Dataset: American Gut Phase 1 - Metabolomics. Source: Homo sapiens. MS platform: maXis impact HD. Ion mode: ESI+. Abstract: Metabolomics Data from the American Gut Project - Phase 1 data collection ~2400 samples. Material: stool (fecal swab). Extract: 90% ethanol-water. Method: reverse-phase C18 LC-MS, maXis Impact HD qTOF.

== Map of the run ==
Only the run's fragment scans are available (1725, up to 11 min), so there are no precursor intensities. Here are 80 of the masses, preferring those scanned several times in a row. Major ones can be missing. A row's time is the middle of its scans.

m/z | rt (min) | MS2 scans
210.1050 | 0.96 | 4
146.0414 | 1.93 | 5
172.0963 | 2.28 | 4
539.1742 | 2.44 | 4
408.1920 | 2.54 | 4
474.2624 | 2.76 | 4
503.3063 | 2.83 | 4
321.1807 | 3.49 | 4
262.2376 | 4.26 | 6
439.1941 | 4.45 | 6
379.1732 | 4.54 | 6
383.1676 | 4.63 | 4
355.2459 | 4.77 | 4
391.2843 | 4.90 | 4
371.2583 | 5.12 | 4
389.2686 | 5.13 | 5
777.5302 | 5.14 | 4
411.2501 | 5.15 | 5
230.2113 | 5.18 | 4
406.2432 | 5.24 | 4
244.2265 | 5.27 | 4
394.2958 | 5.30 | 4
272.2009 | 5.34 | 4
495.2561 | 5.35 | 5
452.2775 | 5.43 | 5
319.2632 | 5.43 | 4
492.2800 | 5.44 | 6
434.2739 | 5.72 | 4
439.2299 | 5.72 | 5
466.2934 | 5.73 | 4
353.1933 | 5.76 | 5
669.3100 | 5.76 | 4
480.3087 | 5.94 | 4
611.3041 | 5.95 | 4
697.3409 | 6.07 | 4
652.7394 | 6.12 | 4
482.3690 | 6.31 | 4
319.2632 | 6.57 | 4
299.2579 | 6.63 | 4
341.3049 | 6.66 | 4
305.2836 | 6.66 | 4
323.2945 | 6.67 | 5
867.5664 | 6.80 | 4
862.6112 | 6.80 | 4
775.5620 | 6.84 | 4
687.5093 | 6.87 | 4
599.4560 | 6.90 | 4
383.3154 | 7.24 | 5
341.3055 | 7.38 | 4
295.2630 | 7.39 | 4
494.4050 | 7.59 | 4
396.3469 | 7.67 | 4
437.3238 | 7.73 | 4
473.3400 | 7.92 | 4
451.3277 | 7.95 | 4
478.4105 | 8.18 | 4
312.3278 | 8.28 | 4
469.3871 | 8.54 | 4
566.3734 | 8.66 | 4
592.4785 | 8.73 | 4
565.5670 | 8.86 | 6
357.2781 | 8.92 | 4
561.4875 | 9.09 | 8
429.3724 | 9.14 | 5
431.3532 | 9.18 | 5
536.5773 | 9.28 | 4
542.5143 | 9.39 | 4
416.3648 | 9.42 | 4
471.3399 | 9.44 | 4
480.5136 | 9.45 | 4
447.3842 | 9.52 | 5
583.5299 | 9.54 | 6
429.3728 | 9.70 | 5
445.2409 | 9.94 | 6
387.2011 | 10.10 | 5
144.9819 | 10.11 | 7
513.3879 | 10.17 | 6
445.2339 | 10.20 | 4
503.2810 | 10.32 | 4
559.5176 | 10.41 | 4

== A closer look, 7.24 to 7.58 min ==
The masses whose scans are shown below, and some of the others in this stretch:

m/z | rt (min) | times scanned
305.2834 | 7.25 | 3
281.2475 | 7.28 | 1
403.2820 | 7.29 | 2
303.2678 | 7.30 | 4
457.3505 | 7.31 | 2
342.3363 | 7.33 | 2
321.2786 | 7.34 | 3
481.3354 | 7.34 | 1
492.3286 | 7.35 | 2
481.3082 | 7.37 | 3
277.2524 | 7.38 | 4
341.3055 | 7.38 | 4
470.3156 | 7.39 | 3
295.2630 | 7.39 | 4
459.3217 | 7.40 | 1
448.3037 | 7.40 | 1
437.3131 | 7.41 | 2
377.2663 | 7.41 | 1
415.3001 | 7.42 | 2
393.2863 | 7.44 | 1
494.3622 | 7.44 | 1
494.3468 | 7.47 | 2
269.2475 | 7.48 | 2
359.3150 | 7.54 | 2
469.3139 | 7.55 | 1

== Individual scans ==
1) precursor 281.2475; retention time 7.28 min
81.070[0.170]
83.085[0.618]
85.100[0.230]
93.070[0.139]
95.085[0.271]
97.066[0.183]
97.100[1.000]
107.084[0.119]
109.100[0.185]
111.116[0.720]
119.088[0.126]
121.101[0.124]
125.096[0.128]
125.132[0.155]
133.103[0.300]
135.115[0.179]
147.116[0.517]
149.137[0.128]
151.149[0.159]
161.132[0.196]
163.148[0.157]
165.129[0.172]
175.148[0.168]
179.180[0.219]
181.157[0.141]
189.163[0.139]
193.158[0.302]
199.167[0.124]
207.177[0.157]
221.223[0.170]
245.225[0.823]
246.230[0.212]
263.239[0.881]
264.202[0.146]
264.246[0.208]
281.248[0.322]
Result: C18H33O2+; most likely C18H32O2 as [M+H]+. No structure assigned. Estimated probability 0.82.
Annotated peaks:
  m/z 81.070 C6H9+
  m/z 83.085 C6H11+ (loss of C12H22O2)
  m/z 85.100 C6H13+ (loss of C12H20O2)
  m/z 93.070 C7H9+ (loss of C11H24O2)
  m/z 95.085 C7H11+ (loss of C11H22O2)
  m/z 97.100 C7H13+ (loss of C11H20O2)
  m/z 111.116 C8H15+ (loss of C10H18O2)
  m/z 121.101 C9H13+ (loss of C9H20O2)
  m/z 125.096 C8H13O+ (loss of C10H20O)
  m/z 125.132 C9H17+ (loss of C9H16O2)
  m/z 147.116 C11H15+
  m/z 163.148 C12H19+ (loss of C6H14O2)
  m/z 179.180 C13H23+ (loss of C5H10O2)
  m/z 193.158 C13H21O+ (loss of C5H12O)
  m/z 245.225 C18H29+ (loss of 2 H2O)
  m/z 281.248 C18H33O2+ precursor

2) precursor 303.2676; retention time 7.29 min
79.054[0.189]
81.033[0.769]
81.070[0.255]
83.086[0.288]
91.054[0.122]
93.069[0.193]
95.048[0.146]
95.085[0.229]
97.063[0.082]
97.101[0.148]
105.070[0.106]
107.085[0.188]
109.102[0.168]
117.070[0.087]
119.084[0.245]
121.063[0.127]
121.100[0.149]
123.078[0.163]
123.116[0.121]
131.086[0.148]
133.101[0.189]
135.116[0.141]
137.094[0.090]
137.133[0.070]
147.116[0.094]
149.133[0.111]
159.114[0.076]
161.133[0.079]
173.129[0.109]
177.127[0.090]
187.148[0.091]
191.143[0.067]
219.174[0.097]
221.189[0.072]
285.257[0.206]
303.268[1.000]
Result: Composition C21H35O+; not identified further. Estimated probability 1.00.
Annotated peaks:
  m/z 79.054 C6H7+
  m/z 81.033 C5H5O+
  m/z 81.070 C6H9+
  m/z 83.086 C6H11+
  m/z 91.054 C7H7+
  m/z 93.069 C7H9+
  m/z 95.048 C6H7O+
  m/z 95.085 C7H11+
  m/z 97.101 C7H13+
  m/z 105.070 C8H9+ (loss of C13H26O)
  m/z 107.085 C8H11+ (loss of C13H24O)
  m/z 109.102 C8H13+ (loss of C13H22O)
  m/z 117.070 C9H9+ (loss of C12H26O)
  m/z 123.116 C9H15+ (loss of C12H20O)
  m/z 131.086 C10H11+ (loss of C11H24O)
  m/z 133.101 C10H13+ (loss of C11H22O)
  m/z 135.116 C10H15+ (loss of C11H20O)
  m/z 137.133 C10H17+ (loss of C11H18O)
  m/z 147.116 C11H15+ (loss of C10H20O)
  m/z 149.133 C11H17+ (loss of C10H18O)
  m/z 161.133 C12H17+ (loss of C9H18O)
  m/z 177.127 C12H17O+ (loss of C9H18)
  m/z 187.148 C14H19+ (loss of C7H16O)
  m/z 191.143 C13H19O+ (loss of C8H16)
  m/z 219.174 C15H23O+ (loss of C6H12)
  m/z 221.189 C15H25O+ (loss of C6H10)
  m/z 285.257 C21H33+ (loss of H2O)
  m/z 303.268 C21H35O+ precursor

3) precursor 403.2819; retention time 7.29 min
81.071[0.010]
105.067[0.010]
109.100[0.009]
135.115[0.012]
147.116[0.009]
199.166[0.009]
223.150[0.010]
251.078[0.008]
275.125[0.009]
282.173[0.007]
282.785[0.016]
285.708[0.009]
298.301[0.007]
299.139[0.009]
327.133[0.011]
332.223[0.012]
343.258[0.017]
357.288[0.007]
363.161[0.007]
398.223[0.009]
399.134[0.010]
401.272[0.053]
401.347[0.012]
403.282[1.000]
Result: Tentative composition C23H40NaO4+. Another ion of the same compound would help confirm this.

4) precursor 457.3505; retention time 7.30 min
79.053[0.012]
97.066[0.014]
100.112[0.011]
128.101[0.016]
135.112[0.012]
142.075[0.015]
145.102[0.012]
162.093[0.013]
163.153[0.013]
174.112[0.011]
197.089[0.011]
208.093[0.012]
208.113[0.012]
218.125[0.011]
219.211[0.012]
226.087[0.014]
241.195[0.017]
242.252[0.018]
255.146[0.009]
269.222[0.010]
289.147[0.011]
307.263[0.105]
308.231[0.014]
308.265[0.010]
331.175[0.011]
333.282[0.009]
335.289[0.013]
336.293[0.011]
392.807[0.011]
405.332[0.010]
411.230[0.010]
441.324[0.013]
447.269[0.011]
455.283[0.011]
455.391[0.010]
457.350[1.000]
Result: Tentative composition C26H49O6+. A better scan would help confirm this.

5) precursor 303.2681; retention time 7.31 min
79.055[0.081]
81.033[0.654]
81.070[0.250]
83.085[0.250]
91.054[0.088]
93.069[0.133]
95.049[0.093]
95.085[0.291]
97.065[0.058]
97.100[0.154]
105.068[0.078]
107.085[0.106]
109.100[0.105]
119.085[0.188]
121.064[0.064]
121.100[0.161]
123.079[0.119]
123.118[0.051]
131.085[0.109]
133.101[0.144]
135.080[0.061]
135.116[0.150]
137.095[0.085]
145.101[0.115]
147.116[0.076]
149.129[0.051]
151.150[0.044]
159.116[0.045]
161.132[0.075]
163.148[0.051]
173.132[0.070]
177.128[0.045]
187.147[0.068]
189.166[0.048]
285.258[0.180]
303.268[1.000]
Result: Composition C21H35O+; not identified further. Estimated probability 1.00.
Annotated peaks:
  m/z 79.055 C6H7+
  m/z 81.033 C5H5O+
  m/z 81.070 C6H9+
  m/z 83.085 C6H11+
  m/z 91.054 C7H7+
  m/z 93.069 C7H9+
  m/z 95.049 C6H7O+
  m/z 95.085 C7H11+
  m/z 97.065 C6H9O+
  m/z 107.085 C8H11+ (loss of C13H24O)
  m/z 119.085 C9H11+ (loss of C12H24O)
  m/z 121.064 C8H9O+ (loss of C13H26)
  m/z 121.100 C9H13+ (loss of C12H22O)
  m/z 123.079 C8H11O+ (loss of C13H24)
  m/z 131.085 C10H11+ (loss of C11H24O)
  m/z 133.101 C10H13+ (loss of C11H22O)
  m/z 135.080 C9H11O+ (loss of C12H24)
  m/z 135.116 C10H15+ (loss of C11H20O)
  m/z 137.095 C9H13O+ (loss of C12H22)
  m/z 145.101 C11H13+ (loss of C10H22O)
  m/z 147.116 C11H15+ (loss of C10H20O)
  m/z 159.116 C12H15+ (loss of C9H20O)
  m/z 161.132 C12H17+ (loss of C9H18O)
  m/z 163.148 C12H19+ (loss of C9H16O)
  m/z 173.132 C13H17+ (loss of C8H18O)
  m/z 177.128 C12H17O+ (loss of C9H18)
  m/z 187.147 C14H19+ (loss of C7H16O)
  m/z 285.258 C21H33+ (loss of H2O)
  m/z 303.268 C21H35O+ precursor

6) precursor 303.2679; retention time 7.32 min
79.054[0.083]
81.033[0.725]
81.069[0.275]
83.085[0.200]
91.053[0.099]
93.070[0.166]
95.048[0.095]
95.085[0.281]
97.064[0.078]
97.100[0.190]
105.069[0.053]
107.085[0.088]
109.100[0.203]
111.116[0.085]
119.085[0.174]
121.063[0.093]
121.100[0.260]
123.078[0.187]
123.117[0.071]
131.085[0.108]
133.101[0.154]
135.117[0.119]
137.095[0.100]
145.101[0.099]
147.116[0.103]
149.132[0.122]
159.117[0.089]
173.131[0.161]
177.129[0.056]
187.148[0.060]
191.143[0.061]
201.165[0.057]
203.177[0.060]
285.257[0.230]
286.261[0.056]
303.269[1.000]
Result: Composition C21H35O+; not identified further. Estimated probability 1.00.
Annotated peaks:
  m/z 79.054 C6H7+
  m/z 81.033 C5H5O+
  m/z 81.069 C6H9+
  m/z 83.085 C6H11+
  m/z 93.070 C7H9+
  m/z 95.048 C6H7O+
  m/z 95.085 C7H11+
  m/z 97.064 C6H9O+
  m/z 97.100 C7H13+
  m/z 105.069 C8H9+ (loss of C13H26O)
  m/z 107.085 C8H11+ (loss of C13H24O)
  m/z 109.100 C8H13+ (loss of C13H22O)
  m/z 111.116 C8H15+ (loss of C13H20O)
  m/z 119.085 C9H11+ (loss of C12H24O)
  m/z 121.100 C9H13+ (loss of C12H22O)
  m/z 123.117 C9H15+ (loss of C12H20O)
  m/z 131.085 C10H11+ (loss of C11H24O)
  m/z 133.101 C10H13+ (loss of C11H22O)
  m/z 135.117 C10H15+ (loss of C11H20O)
  m/z 137.095 C9H13O+ (loss of C12H22)
  m/z 145.101 C11H13+ (loss of C10H22O)
  m/z 147.116 C11H15+ (loss of C10H20O)
  m/z 149.132 C11H17+ (loss of C10H18O)
  m/z 159.117 C12H15+ (loss of C9H20O)
  m/z 173.131 C13H17+ (loss of C8H18O)
  m/z 187.148 C14H19+ (loss of C7H16O)
  m/z 191.143 C13H19O+ (loss of C8H16)
  m/z 285.257 C21H33+ (loss of H2O)
  m/z 303.269 C21H35O+ precursor

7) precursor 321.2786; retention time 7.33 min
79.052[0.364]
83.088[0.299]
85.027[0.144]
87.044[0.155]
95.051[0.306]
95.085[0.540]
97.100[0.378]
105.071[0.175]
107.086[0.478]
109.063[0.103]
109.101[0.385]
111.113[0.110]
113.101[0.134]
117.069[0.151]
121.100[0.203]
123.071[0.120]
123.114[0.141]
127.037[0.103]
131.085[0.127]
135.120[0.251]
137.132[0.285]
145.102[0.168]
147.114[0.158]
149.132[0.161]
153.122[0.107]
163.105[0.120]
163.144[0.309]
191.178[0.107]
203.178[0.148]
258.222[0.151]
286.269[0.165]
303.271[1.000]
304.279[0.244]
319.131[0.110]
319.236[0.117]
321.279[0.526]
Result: Composition C21H37O2+; not identified further.

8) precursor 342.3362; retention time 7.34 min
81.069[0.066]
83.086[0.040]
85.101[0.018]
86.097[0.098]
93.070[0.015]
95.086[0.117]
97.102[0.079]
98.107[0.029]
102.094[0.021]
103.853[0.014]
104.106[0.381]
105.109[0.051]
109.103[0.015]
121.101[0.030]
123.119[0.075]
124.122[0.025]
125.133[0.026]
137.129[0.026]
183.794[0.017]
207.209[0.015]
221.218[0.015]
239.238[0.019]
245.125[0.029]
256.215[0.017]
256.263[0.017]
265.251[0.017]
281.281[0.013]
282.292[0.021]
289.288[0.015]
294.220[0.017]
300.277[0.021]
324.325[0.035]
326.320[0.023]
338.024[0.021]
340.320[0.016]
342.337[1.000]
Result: C21H44NO2+; most likely C21H43NO2 as [M+H]+. No structure assigned. Estimated probability 0.81.
Annotated peaks:
  m/z 81.069 C6H9+
  m/z 83.086 C6H11+
  m/z 85.101 C6H13+
  m/z 86.097 C5H12N+
  m/z 95.086 C7H11+
  m/z 97.102 C7H13+
  m/z 104.106 C5H14NO+
  m/z 121.101 C9H13+
  m/z 256.263 C16H34NO+ (loss of C5H10O)
  m/z 265.251 C18H33O+
  m/z 324.325 C21H42NO+ (loss of H2O)
  m/z 342.337 C21H44NO2+ precursor
Candidates for C21H43NO2 [M+H]+, with the chance of each:
  N-[(2R)-1-hydroxy-3-methylbutan-2-yl]hexadecanamide, CCCCCCCCCCCCCCCC(=O)NC(CO)C(C)C (0.37)
  N-(1-hydroxypentan-2-yl)-14-methylpentadecanamide, CCCC(CO)NC(=O)CCCCCCCCCCCCC(C)C (0.04)
  other (0.59)

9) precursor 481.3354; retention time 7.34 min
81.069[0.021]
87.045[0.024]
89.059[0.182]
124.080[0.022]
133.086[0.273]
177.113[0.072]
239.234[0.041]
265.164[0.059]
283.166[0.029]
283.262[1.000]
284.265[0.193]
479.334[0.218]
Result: Fragments with one fitting formula: 133.086 C6H13O3+, 89.059 C4H9O2+. Possible markers: 133.086 (polyethylene glycol unit), 89.059 (polyethylene glycol unit).

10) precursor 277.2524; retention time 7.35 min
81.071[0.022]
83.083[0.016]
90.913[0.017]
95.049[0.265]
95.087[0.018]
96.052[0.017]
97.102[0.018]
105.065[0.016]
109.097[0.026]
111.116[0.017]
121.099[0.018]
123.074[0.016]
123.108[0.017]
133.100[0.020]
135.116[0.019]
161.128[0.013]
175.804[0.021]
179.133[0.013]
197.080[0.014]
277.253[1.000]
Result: Composition C19H33O+; not identified further. A better scan would help confirm this. Estimated probability 0.91.
Annotated peaks:
  m/z 95.049 C6H7O+ (loss of C13H26)
  m/z 97.102 C7H13+ (loss of C12H20O)
  m/z 111.116 C8H15+ (loss of C11H18O)
  m/z 135.116 C10H15+ (loss of C9H18O)
  m/z 277.253 C19H33O+ precursor
Candidates for C19H32O [M+H]+, with the chance of each:
  10-methyldodecoxybenzene, CCC(C)CCCCCCCCCOc1ccccc1 (0.12)
  1-decoxy-4-propan-2-ylbenzene, CCCCCCCCCCOc1ccc(C(C)C)cc1 (0.03)
  other (0.85)

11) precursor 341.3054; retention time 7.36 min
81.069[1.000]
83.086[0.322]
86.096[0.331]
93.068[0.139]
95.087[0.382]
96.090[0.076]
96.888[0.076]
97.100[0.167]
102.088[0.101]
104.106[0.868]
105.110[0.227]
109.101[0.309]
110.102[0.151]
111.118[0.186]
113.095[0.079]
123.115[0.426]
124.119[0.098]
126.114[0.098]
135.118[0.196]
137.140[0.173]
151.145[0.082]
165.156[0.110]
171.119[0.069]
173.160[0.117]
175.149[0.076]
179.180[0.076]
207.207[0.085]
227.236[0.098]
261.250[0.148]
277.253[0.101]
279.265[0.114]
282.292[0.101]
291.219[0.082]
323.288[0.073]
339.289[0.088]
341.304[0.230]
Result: Fragments with one fitting formula: 111.118 C8H15+, 109.101 C8H13+, 104.106 C5H14NO+, 97.100 C7H13+, 86.096 C5H12N+, 83.086 C6H11+, 81.069 C6H9+. Possible markers: 104.106 (choline), 86.096 (leucine or isoleucine immonium).

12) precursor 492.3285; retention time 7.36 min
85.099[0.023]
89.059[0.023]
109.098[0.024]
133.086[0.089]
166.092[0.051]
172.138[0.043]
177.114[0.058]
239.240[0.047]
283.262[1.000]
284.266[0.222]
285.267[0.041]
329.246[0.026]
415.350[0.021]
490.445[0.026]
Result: Tentative composition C28H46NO6+. A better scan would help confirm this. Estimated probability 0.78.
Annotated peaks:
  m/z 283.262 C18H35O2+

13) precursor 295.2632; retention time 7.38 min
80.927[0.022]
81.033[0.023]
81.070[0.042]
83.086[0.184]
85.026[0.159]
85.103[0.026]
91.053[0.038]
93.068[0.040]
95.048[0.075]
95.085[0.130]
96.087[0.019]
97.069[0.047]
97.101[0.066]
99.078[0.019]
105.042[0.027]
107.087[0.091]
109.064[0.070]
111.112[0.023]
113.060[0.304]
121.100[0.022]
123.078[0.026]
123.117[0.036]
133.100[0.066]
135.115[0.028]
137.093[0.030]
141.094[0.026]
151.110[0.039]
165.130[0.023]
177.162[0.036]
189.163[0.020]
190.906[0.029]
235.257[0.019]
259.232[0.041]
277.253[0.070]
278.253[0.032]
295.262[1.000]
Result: Composition C19H35O2+; not identified further. Estimated probability 0.99.
Annotated peaks:
  m/z 81.033 C5H5O+
  m/z 81.070 C6H9+
  m/z 95.048 C6H7O+
  m/z 95.085 C7H11+
  m/z 97.101 C7H13+ (loss of C12H22O2)
  m/z 109.064 C7H9O+ (loss of C12H26O)
  m/z 113.060 C6H9O2+ (loss of C13H26)
  m/z 123.117 C9H15+ (loss of C10H20O2)
  m/z 133.100 C10H13+
  m/z 277.253 C19H33O+ (loss of H2O)
  m/z 295.262 C19H35O2+ precursor

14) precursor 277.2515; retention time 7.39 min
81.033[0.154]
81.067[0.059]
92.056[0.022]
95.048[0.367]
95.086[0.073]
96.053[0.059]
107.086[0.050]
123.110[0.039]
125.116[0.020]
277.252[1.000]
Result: Composition C19H33O+; not identified further. Estimated probability 0.99.
Annotated peaks:
  m/z 81.033 C5H5O+ (loss of C14H28)
  m/z 95.048 C6H7O+ (loss of C13H26)
  m/z 95.086 C7H11+ (loss of C12H22O)
  m/z 107.086 C8H11+ (loss of C11H22O)
  m/z 277.252 C19H33O+ precursor
Candidates for C19H32O [M+H]+, with the chance of each:
  2-[(E)-pentadec-1-enyl]furan, CCCCCCCCCCCCCC=Cc1ccco1 (0.11)
  other (0.89)

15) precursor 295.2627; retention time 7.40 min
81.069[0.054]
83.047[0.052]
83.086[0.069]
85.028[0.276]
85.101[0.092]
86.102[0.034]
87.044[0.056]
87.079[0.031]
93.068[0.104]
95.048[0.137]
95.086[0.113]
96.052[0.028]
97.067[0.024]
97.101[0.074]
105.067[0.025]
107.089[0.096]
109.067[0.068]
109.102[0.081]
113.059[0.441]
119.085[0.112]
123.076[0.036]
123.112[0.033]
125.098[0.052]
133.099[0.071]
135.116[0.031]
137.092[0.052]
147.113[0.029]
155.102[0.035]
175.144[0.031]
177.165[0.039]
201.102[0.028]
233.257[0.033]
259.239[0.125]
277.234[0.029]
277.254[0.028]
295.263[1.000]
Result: Composition C19H35O2+; not identified further. Estimated probability 0.98.
Annotated peaks:
  m/z 81.069 C6H9+
  m/z 83.086 C6H11+
  m/z 85.028 C4H5O2+
  m/z 85.101 C6H13+
  m/z 87.044 C4H7O2+
  m/z 95.048 C6H7O+
  m/z 95.086 C7H11+
  m/z 97.101 C7H13+ (loss of C12H22O2)
  m/z 113.059 C6H9O2+ (loss of C13H26)
  m/z 119.085 C9H11+
  m/z 135.116 C10H15+ (loss of C9H20O2)
  m/z 295.263 C19H35O2+ precursor

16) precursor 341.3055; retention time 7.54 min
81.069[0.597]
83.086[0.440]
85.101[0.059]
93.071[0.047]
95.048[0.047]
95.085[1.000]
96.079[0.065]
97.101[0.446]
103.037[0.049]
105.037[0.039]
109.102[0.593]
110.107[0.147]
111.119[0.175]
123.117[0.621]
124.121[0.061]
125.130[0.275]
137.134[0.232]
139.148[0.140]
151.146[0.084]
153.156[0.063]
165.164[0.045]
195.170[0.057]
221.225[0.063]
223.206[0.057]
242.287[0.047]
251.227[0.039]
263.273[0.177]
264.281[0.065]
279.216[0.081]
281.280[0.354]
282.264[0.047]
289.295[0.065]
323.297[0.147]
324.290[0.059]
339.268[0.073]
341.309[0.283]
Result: Composition C21H41O3+; not identified further. Estimated probability 0.99.
Annotated peaks:
  m/z 81.069 C6H9+
  m/z 83.086 C6H11+
  m/z 85.101 C6H13+
  m/z 95.048 C6H7O+
  m/z 95.085 C7H11+
  m/z 97.101 C7H13+
  m/z 109.102 C8H13+
  m/z 123.117 C9H15+
  m/z 139.148 C10H19+
  m/z 165.164 C12H21+ (loss of C9H20O3)
  m/z 221.225 C16H29+ (loss of C5H12O3)
  m/z 223.206 C15H27O+ (loss of C6H14O2)
  m/z 263.273 C19H35+ (loss of C2H6O3)

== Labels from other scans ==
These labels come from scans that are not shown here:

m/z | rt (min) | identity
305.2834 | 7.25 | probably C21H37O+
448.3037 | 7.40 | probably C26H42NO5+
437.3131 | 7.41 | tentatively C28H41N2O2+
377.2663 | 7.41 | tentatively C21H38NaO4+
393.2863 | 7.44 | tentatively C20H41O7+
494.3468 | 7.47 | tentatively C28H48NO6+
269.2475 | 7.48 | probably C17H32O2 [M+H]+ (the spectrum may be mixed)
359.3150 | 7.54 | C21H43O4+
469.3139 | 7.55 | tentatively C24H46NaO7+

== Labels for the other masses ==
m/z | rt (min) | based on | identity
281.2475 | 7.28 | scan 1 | probably C18H32O2 [M+H]+
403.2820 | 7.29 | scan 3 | tentatively C23H40NaO4+
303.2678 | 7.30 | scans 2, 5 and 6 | C21H35O+
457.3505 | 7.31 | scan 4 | tentatively C26H49O6+
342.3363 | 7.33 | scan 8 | probably C21H43NO2 [M+H]+
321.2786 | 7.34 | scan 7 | probably C21H37O2+
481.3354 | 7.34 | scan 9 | unknown
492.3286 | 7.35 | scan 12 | tentatively C28H46NO6+
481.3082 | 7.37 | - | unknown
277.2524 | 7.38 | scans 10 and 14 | probably C19H33O+
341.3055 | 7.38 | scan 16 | C21H41O3+
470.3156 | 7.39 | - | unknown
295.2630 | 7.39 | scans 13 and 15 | C19H35O2+
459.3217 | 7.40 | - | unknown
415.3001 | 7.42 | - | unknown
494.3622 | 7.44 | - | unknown